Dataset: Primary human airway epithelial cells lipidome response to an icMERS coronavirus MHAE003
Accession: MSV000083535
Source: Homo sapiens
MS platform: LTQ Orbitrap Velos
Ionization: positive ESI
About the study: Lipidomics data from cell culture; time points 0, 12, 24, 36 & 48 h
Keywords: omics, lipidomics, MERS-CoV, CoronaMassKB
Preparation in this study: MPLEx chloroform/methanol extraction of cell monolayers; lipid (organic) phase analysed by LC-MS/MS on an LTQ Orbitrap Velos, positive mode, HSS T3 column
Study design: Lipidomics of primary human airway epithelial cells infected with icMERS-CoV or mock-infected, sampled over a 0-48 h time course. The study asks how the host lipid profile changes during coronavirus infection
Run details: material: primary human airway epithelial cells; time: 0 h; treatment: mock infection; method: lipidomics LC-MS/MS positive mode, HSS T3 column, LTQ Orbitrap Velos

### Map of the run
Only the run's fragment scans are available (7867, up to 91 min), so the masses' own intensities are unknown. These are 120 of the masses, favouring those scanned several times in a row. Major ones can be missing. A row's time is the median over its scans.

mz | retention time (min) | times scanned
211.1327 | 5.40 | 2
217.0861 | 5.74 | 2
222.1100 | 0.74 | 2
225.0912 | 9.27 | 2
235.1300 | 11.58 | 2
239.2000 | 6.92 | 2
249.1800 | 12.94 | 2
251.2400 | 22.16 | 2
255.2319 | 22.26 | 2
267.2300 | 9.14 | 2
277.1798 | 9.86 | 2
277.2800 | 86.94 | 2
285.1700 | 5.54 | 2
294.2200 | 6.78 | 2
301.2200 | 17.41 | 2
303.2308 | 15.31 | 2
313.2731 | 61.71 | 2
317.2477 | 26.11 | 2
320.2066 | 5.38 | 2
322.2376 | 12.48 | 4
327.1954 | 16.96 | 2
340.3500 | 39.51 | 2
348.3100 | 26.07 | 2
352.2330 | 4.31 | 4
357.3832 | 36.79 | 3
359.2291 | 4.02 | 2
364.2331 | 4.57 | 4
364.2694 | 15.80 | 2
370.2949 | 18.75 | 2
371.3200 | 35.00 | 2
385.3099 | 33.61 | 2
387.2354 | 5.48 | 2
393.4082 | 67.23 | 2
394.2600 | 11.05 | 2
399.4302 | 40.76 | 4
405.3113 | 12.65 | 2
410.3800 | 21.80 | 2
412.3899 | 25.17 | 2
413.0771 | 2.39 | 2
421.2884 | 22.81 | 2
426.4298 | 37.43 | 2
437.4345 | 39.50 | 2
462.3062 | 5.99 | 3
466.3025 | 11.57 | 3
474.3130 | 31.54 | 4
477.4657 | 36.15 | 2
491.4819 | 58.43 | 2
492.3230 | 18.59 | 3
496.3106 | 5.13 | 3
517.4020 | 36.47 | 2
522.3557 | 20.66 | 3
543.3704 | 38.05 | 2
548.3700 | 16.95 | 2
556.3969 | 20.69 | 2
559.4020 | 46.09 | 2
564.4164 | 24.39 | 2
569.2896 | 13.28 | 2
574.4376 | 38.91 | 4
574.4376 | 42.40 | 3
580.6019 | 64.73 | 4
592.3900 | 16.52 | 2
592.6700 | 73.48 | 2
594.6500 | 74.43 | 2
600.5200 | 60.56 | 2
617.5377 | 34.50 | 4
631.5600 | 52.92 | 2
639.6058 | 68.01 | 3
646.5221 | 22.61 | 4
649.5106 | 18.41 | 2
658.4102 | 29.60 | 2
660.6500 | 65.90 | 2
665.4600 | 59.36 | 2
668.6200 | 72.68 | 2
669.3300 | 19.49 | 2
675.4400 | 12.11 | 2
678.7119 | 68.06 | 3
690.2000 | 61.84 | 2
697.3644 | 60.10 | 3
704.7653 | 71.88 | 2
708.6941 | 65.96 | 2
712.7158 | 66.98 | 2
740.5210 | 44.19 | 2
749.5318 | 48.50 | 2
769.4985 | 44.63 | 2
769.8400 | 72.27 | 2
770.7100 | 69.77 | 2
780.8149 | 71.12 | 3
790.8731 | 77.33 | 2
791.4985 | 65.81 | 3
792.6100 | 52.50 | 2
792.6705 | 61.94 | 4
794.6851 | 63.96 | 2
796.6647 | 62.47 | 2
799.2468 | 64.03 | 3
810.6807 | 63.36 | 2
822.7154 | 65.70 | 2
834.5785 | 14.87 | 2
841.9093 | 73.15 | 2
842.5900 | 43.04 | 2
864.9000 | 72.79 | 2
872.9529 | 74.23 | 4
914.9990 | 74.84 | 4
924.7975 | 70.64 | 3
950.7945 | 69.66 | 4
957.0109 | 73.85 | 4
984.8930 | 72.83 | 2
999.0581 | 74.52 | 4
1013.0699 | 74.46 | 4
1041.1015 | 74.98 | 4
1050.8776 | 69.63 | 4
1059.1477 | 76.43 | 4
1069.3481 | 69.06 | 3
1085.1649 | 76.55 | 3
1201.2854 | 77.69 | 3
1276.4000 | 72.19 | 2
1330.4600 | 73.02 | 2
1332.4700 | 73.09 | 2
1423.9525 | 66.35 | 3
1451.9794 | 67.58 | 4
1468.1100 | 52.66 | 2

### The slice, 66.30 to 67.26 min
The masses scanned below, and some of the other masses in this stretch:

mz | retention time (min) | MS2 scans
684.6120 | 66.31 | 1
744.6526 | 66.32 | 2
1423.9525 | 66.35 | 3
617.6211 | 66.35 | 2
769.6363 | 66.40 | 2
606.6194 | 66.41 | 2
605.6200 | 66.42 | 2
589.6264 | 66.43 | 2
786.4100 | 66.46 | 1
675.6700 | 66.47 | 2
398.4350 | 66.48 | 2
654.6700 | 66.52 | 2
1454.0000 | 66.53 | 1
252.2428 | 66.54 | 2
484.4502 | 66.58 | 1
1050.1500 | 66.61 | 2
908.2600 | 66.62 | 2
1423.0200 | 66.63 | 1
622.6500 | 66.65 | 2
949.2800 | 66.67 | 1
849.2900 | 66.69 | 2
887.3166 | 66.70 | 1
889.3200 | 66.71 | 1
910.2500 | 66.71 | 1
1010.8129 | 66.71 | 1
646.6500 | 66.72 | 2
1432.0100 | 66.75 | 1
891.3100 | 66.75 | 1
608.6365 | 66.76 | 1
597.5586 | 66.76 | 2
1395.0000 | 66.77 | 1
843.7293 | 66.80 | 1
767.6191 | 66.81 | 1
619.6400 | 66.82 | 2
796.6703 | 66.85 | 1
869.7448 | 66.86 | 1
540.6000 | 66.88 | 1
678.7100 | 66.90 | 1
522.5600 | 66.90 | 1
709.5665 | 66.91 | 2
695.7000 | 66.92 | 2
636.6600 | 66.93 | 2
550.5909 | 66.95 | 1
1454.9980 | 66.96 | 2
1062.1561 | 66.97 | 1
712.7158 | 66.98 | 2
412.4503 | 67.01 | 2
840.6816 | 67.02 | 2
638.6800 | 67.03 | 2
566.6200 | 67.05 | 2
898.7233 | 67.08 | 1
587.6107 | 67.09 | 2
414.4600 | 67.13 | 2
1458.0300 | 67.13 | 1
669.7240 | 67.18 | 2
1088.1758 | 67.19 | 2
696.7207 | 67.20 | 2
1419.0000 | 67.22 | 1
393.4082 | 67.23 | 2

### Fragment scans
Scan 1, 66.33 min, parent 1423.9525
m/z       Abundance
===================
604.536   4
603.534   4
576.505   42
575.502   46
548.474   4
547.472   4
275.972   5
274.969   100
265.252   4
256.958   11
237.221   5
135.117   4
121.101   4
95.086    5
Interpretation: Best ion formula, uncertain: C77H142NaO17P2+. This scan alone may not settle the call. Estimated probability 0.71.
Annotated peaks:
  274.969: C3H10NaO9P2+
  256.958: C3H8NaO8P2+
  237.221: C16H29O+
  135.117: C10H15+
  121.101: C9H13+
  95.086: C7H11+

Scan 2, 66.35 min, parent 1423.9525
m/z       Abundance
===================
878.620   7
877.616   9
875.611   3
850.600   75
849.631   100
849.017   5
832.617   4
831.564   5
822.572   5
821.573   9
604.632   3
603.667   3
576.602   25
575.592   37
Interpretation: Best ion formula, uncertain: C77H142NaO17P2+. This scan alone may not settle the call. Some main peaks are unassigned, so the spectrum may be mixed.

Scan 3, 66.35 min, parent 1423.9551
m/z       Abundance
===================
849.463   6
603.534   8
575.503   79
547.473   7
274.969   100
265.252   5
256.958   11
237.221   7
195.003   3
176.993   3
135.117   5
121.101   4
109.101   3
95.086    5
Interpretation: Tentatively the lipid CL 68:4 (C77H142O17P2, [M+Na]+). Estimated probability 0.53.
Annotated peaks:
  274.969: C3H10NaO9P2+
  265.252: C18H33O+
  256.958: C3H8NaO8P2+
  237.221: C16H29O+
  135.117: C10H15+
  121.101: C9H13+
  95.086: C7H11+

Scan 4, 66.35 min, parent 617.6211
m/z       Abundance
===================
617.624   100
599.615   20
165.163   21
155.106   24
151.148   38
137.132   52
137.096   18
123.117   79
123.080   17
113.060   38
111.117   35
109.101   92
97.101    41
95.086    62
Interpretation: Formula candidates: C42H81O2+ 0.79. If C42H81O2+: peaks explained: 599.615 C42H79O+, 165.163 C12H21+, 155.106 C9H15O2+, 151.148 C11H19+, 137.132 C10H17+, 137.096 C9H13O+, 123.117 C9H15+, 123.080 C8H11O+, 113.060 C6H9O2+, 111.117 C8H15+, 109.101 C8H13+, 97.101 C7H13+, 95.086 C7H11+.

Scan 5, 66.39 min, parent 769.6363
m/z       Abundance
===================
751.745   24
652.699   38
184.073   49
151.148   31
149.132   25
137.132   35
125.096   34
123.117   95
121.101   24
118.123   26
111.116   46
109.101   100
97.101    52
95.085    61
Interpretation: Fragments with one fitting formula: 151.148 C11H19+, 149.132 C11H17+, 123.117 C9H15+, 121.101 C9H13+, 118.123 C6H16NO+, 111.116 C8H15+, 109.101 C8H13+, 97.101 C7H13+, 95.085 C7H11+.

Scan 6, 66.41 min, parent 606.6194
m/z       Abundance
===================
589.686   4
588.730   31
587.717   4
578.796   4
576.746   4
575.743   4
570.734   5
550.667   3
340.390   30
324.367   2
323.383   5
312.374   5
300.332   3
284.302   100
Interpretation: Best ion formula, uncertain: C40H80NO2+. This scan alone may not settle the call. Some main peaks are unassigned, so the spectrum may be mixed.

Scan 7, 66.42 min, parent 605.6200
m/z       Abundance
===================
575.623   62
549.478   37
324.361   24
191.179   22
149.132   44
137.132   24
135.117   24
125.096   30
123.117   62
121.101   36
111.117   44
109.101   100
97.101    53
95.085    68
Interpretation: Best ion formula, uncertain: C41H81O2+. This scan alone may not settle the call. Estimated probability 0.71.
Annotated peaks:
  191.179: C14H23+
  149.132: C11H17+
  137.132: C10H17+
  135.117: C10H15+
  125.096: C8H13O+
  123.117: C9H15+
  121.101: C9H13+
  111.117: C8H15+
  109.101: C8H13+
  97.101: C7H13+
  95.085: C7H11+

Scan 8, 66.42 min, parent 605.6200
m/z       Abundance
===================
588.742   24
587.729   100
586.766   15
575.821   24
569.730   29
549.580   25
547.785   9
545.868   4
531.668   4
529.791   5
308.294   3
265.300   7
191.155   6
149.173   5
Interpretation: Best ion formula, uncertain: C41H81O2+. This scan alone may not settle the call.

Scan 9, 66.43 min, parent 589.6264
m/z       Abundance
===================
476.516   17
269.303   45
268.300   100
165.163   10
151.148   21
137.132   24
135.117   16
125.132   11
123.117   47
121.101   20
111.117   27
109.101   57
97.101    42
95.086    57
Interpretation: Fragments with one fitting formula: 165.163 C12H21+, 151.148 C11H19+, 137.132 C10H17+, 135.117 C10H15+, 125.132 C9H17+, 123.117 C9H15+, 121.101 C9H13+, 111.117 C8H15+, 109.101 C8H13+, 97.101 C7H13+, 95.086 C7H11+.

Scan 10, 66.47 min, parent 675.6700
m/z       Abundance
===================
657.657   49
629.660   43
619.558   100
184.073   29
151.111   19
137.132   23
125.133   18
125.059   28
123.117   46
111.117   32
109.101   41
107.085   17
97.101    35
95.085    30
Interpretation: Fragments with one fitting formula: 137.132 C10H17+, 125.133 C9H17+, 123.117 C9H15+, 111.117 C8H15+, 109.101 C8H13+, 107.085 C8H11+, 97.101 C7H13+, 95.085 C7H11+.

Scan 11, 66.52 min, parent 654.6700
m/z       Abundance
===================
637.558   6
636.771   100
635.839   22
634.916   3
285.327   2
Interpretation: Likely inorganic or metal-containing ion. Estimated probability 0.80.

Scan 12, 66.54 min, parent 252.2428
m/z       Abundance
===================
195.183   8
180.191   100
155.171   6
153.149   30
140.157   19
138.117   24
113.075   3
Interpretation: Ion formula C15H30N3+; adduct and structure open. This scan alone may not settle the call. Some main peaks are unassigned, so the spectrum may be mixed.

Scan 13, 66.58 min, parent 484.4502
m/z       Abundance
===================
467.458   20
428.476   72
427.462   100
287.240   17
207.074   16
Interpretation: Best ion formula, uncertain: C33H58NO+. This scan alone may not settle the call.

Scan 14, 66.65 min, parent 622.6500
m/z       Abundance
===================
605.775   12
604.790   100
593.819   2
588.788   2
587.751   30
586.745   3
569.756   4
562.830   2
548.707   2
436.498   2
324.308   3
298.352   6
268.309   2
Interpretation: Likely inorganic or metal-containing ion. Estimated probability 0.80.

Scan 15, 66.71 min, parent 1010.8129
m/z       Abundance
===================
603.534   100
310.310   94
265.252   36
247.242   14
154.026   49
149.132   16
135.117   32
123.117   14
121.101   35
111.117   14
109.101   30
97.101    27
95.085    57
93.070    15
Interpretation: Likely formula C59H112NO9P ([M+H]+, ion C59H113NO9P+). Estimated probability 0.86.
Chance of each structure for C59H112NO9P [M+H]+:
  0.43 CCCCCCCCC=CCCCCCCCC(=O)OCC(COP(=O)(O)OCCNC(=O)CCCCCCCCCCCCCCCCC)OC(=O)CCCCCCCC=CCCCCCCCC
  0.57 not listed
Annotated peaks:
  603.534: C39H71O4+
  310.310: C20H40NO+
  265.252: C18H33O+
  247.242: C18H31+
  154.026: C3H9NO4P+
  149.132: C11H17+
  135.117: C10H15+
  123.117: C9H15+
  121.101: C9H13+
  111.117: C8H15+
  109.101: C8H13+
  97.101: C7H13+
  95.085: C7H11+
  93.070: C7H9+

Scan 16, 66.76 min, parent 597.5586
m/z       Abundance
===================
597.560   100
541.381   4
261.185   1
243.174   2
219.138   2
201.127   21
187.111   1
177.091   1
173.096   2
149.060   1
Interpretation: Formula candidates: C41H73O2+ 0.80. If right, neutral C41H72O2, [M+H]+. If C41H73O2+: assigned product ions: 243.174 C17H23O+, 219.138 C14H19O2+, 201.127 C14H17O+, 173.096 C12H13O+.

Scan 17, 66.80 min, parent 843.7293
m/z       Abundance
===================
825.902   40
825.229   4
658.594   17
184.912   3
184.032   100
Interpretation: Tentatively the lipid SM 44:0;O3 (C49H101N2O7P, [M+H-H2O]+). Estimated probability 0.60.

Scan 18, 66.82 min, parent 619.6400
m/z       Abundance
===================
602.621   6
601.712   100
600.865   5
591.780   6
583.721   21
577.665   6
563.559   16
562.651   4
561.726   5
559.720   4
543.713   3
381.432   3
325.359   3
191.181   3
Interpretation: Ion formula C42H83O2+; adduct and structure open. This scan alone may not settle the call.

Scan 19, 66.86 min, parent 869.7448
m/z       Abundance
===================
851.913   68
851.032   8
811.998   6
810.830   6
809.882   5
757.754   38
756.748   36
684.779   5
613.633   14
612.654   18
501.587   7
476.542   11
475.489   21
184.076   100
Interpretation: Tentatively the lipid SM 46:2;O2 (C51H101N2O6P, [M+H]+). Estimated probability 0.58.
Annotated peaks:
  475.489: C33H63O+
  184.076: C12H10NO+

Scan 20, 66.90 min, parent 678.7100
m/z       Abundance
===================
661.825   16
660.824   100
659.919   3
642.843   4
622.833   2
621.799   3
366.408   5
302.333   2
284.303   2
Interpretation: Best ion formula, uncertain: C45H92NO2+.

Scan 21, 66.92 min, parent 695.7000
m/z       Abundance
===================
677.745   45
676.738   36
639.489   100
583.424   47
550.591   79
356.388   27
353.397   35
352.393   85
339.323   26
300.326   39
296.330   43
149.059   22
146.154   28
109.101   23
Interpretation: Best ion formula, uncertain: C44H91N2O3+. Another ion of the same compound would help confirm this. Estimated probability 0.59.
Annotated peaks:
  550.591: C37H76NO+
  356.388: C23H50NO+
  352.393: C24H50N+
  339.323: C22H43O2+
  300.326: C19H42NO+
  296.330: C20H42N+
  146.154: C8H20NO+
  109.101: C8H13+

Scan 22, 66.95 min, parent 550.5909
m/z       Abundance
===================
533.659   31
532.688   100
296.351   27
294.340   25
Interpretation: Best ion formula, uncertain: C37H76NO+.

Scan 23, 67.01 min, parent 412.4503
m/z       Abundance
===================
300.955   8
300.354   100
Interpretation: Best ion formula, uncertain: C27H58NO+. Some main peaks are unassigned, so the spectrum may be mixed.

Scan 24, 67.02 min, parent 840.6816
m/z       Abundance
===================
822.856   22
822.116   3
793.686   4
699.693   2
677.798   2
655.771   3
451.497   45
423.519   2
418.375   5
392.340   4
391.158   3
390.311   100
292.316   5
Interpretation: Tentatively the lipid PE O-44:3 (C49H94NO7P, [M+H]+). This scan alone may not settle the call. Estimated probability 0.52.
Annotated peaks:
  390.311: C21H45NO3P+

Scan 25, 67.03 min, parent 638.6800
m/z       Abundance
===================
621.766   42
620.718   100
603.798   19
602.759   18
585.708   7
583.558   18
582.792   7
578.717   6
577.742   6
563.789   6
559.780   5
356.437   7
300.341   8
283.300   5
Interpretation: Best ion formula, uncertain: C42H88NO2+. This scan alone may not settle the call.

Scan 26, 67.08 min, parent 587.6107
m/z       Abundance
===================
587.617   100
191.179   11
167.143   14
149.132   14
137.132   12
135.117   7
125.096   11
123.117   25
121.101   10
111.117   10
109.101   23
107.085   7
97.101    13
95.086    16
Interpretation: Fragments with one fitting formula: 149.132 C11H17+, 137.132 C10H17+, 135.117 C10H15+, 123.117 C9H15+, 121.101 C9H13+, 111.117 C8H15+, 109.101 C8H13+, 107.085 C8H11+, 97.101 C7H13+, 95.086 C7H11+. Formula candidates: C41H79O+ 0.48.

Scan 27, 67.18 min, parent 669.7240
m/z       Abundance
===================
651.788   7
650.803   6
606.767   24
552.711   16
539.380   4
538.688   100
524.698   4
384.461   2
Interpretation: Likely inorganic or metal-containing ion. Estimated probability 0.80.

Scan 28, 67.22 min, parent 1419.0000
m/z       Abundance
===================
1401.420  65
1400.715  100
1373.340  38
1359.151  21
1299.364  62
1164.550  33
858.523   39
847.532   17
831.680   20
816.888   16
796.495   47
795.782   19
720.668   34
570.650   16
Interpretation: Best ion formula, uncertain: C77H146NO17P2+. This scan alone may not settle the call. Some main peaks are unassigned, so the spectrum may be mixed.

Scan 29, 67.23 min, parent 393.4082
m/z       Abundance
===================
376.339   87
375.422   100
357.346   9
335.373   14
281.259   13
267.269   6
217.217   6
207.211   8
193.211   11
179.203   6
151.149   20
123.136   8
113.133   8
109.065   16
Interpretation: Ion formula C27H53O+; adduct and structure open. This scan alone may not settle the call. Some main peaks are unassigned, so the spectrum may be mixed.

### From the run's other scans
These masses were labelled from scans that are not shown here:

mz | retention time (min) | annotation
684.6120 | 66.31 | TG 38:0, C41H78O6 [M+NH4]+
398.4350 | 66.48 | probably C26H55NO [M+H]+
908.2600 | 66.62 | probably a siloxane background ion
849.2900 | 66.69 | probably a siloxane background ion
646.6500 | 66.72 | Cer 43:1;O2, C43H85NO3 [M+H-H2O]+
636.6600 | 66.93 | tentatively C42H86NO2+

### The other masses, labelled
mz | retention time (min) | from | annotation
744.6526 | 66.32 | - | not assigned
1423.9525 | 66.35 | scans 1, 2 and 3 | tentatively CL 68:4, C77H142O17P2 [M+Na]+
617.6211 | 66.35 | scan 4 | not assigned
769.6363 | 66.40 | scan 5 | not assigned
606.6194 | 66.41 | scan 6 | tentatively C40H80NO2+ (the spectrum may be mixed)
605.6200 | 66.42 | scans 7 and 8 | tentatively C41H81O2+
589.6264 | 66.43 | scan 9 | not assigned
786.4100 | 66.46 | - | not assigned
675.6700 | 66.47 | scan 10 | not assigned
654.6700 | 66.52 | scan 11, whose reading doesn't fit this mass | not assigned
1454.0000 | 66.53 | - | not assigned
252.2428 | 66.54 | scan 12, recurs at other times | probably C15H30N3+ (the spectrum may be mixed) (perhaps background, or a peak's tail)
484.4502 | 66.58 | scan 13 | tentatively C33H58NO+
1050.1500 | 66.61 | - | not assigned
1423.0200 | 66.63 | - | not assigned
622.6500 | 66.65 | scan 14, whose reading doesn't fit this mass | not assigned
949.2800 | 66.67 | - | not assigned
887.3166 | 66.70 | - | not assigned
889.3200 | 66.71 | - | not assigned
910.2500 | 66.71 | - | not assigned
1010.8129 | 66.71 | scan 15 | probably C59H112NO9P [M+H]+
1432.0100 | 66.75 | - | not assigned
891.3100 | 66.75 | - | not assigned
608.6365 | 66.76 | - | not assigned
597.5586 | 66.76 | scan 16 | not assigned
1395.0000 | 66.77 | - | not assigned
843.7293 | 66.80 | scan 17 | tentatively SM 44:0;O3, C49H101N2O7P [M+H-H2O]+
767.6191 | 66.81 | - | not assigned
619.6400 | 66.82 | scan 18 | probably C42H83O2+
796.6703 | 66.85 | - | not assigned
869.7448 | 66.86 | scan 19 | tentatively SM 46:2;O2, C51H101N2O6P [M+H]+
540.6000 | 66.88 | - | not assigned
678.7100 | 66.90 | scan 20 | tentatively C45H92NO2+
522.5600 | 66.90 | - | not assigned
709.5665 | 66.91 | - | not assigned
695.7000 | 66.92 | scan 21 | tentatively C44H91N2O3+
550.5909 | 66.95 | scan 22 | tentatively C37H76NO+
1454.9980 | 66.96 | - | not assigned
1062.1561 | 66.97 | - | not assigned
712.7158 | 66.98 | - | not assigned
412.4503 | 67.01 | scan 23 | tentatively C27H58NO+ (the spectrum may be mixed)
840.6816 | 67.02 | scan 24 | tentatively PE O-44:3, C49H94NO7P [M+H]+
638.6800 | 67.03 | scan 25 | tentatively C42H88NO2+
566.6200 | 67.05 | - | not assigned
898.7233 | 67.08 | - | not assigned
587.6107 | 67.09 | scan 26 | not assigned
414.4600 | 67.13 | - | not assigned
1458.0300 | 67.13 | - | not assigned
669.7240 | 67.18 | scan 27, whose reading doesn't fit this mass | not assigned
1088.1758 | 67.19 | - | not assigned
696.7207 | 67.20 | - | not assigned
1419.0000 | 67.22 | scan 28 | tentatively C77H146NO17P2+ (the spectrum may be mixed)
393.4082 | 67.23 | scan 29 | probably C27H53O+ (the spectrum may be mixed)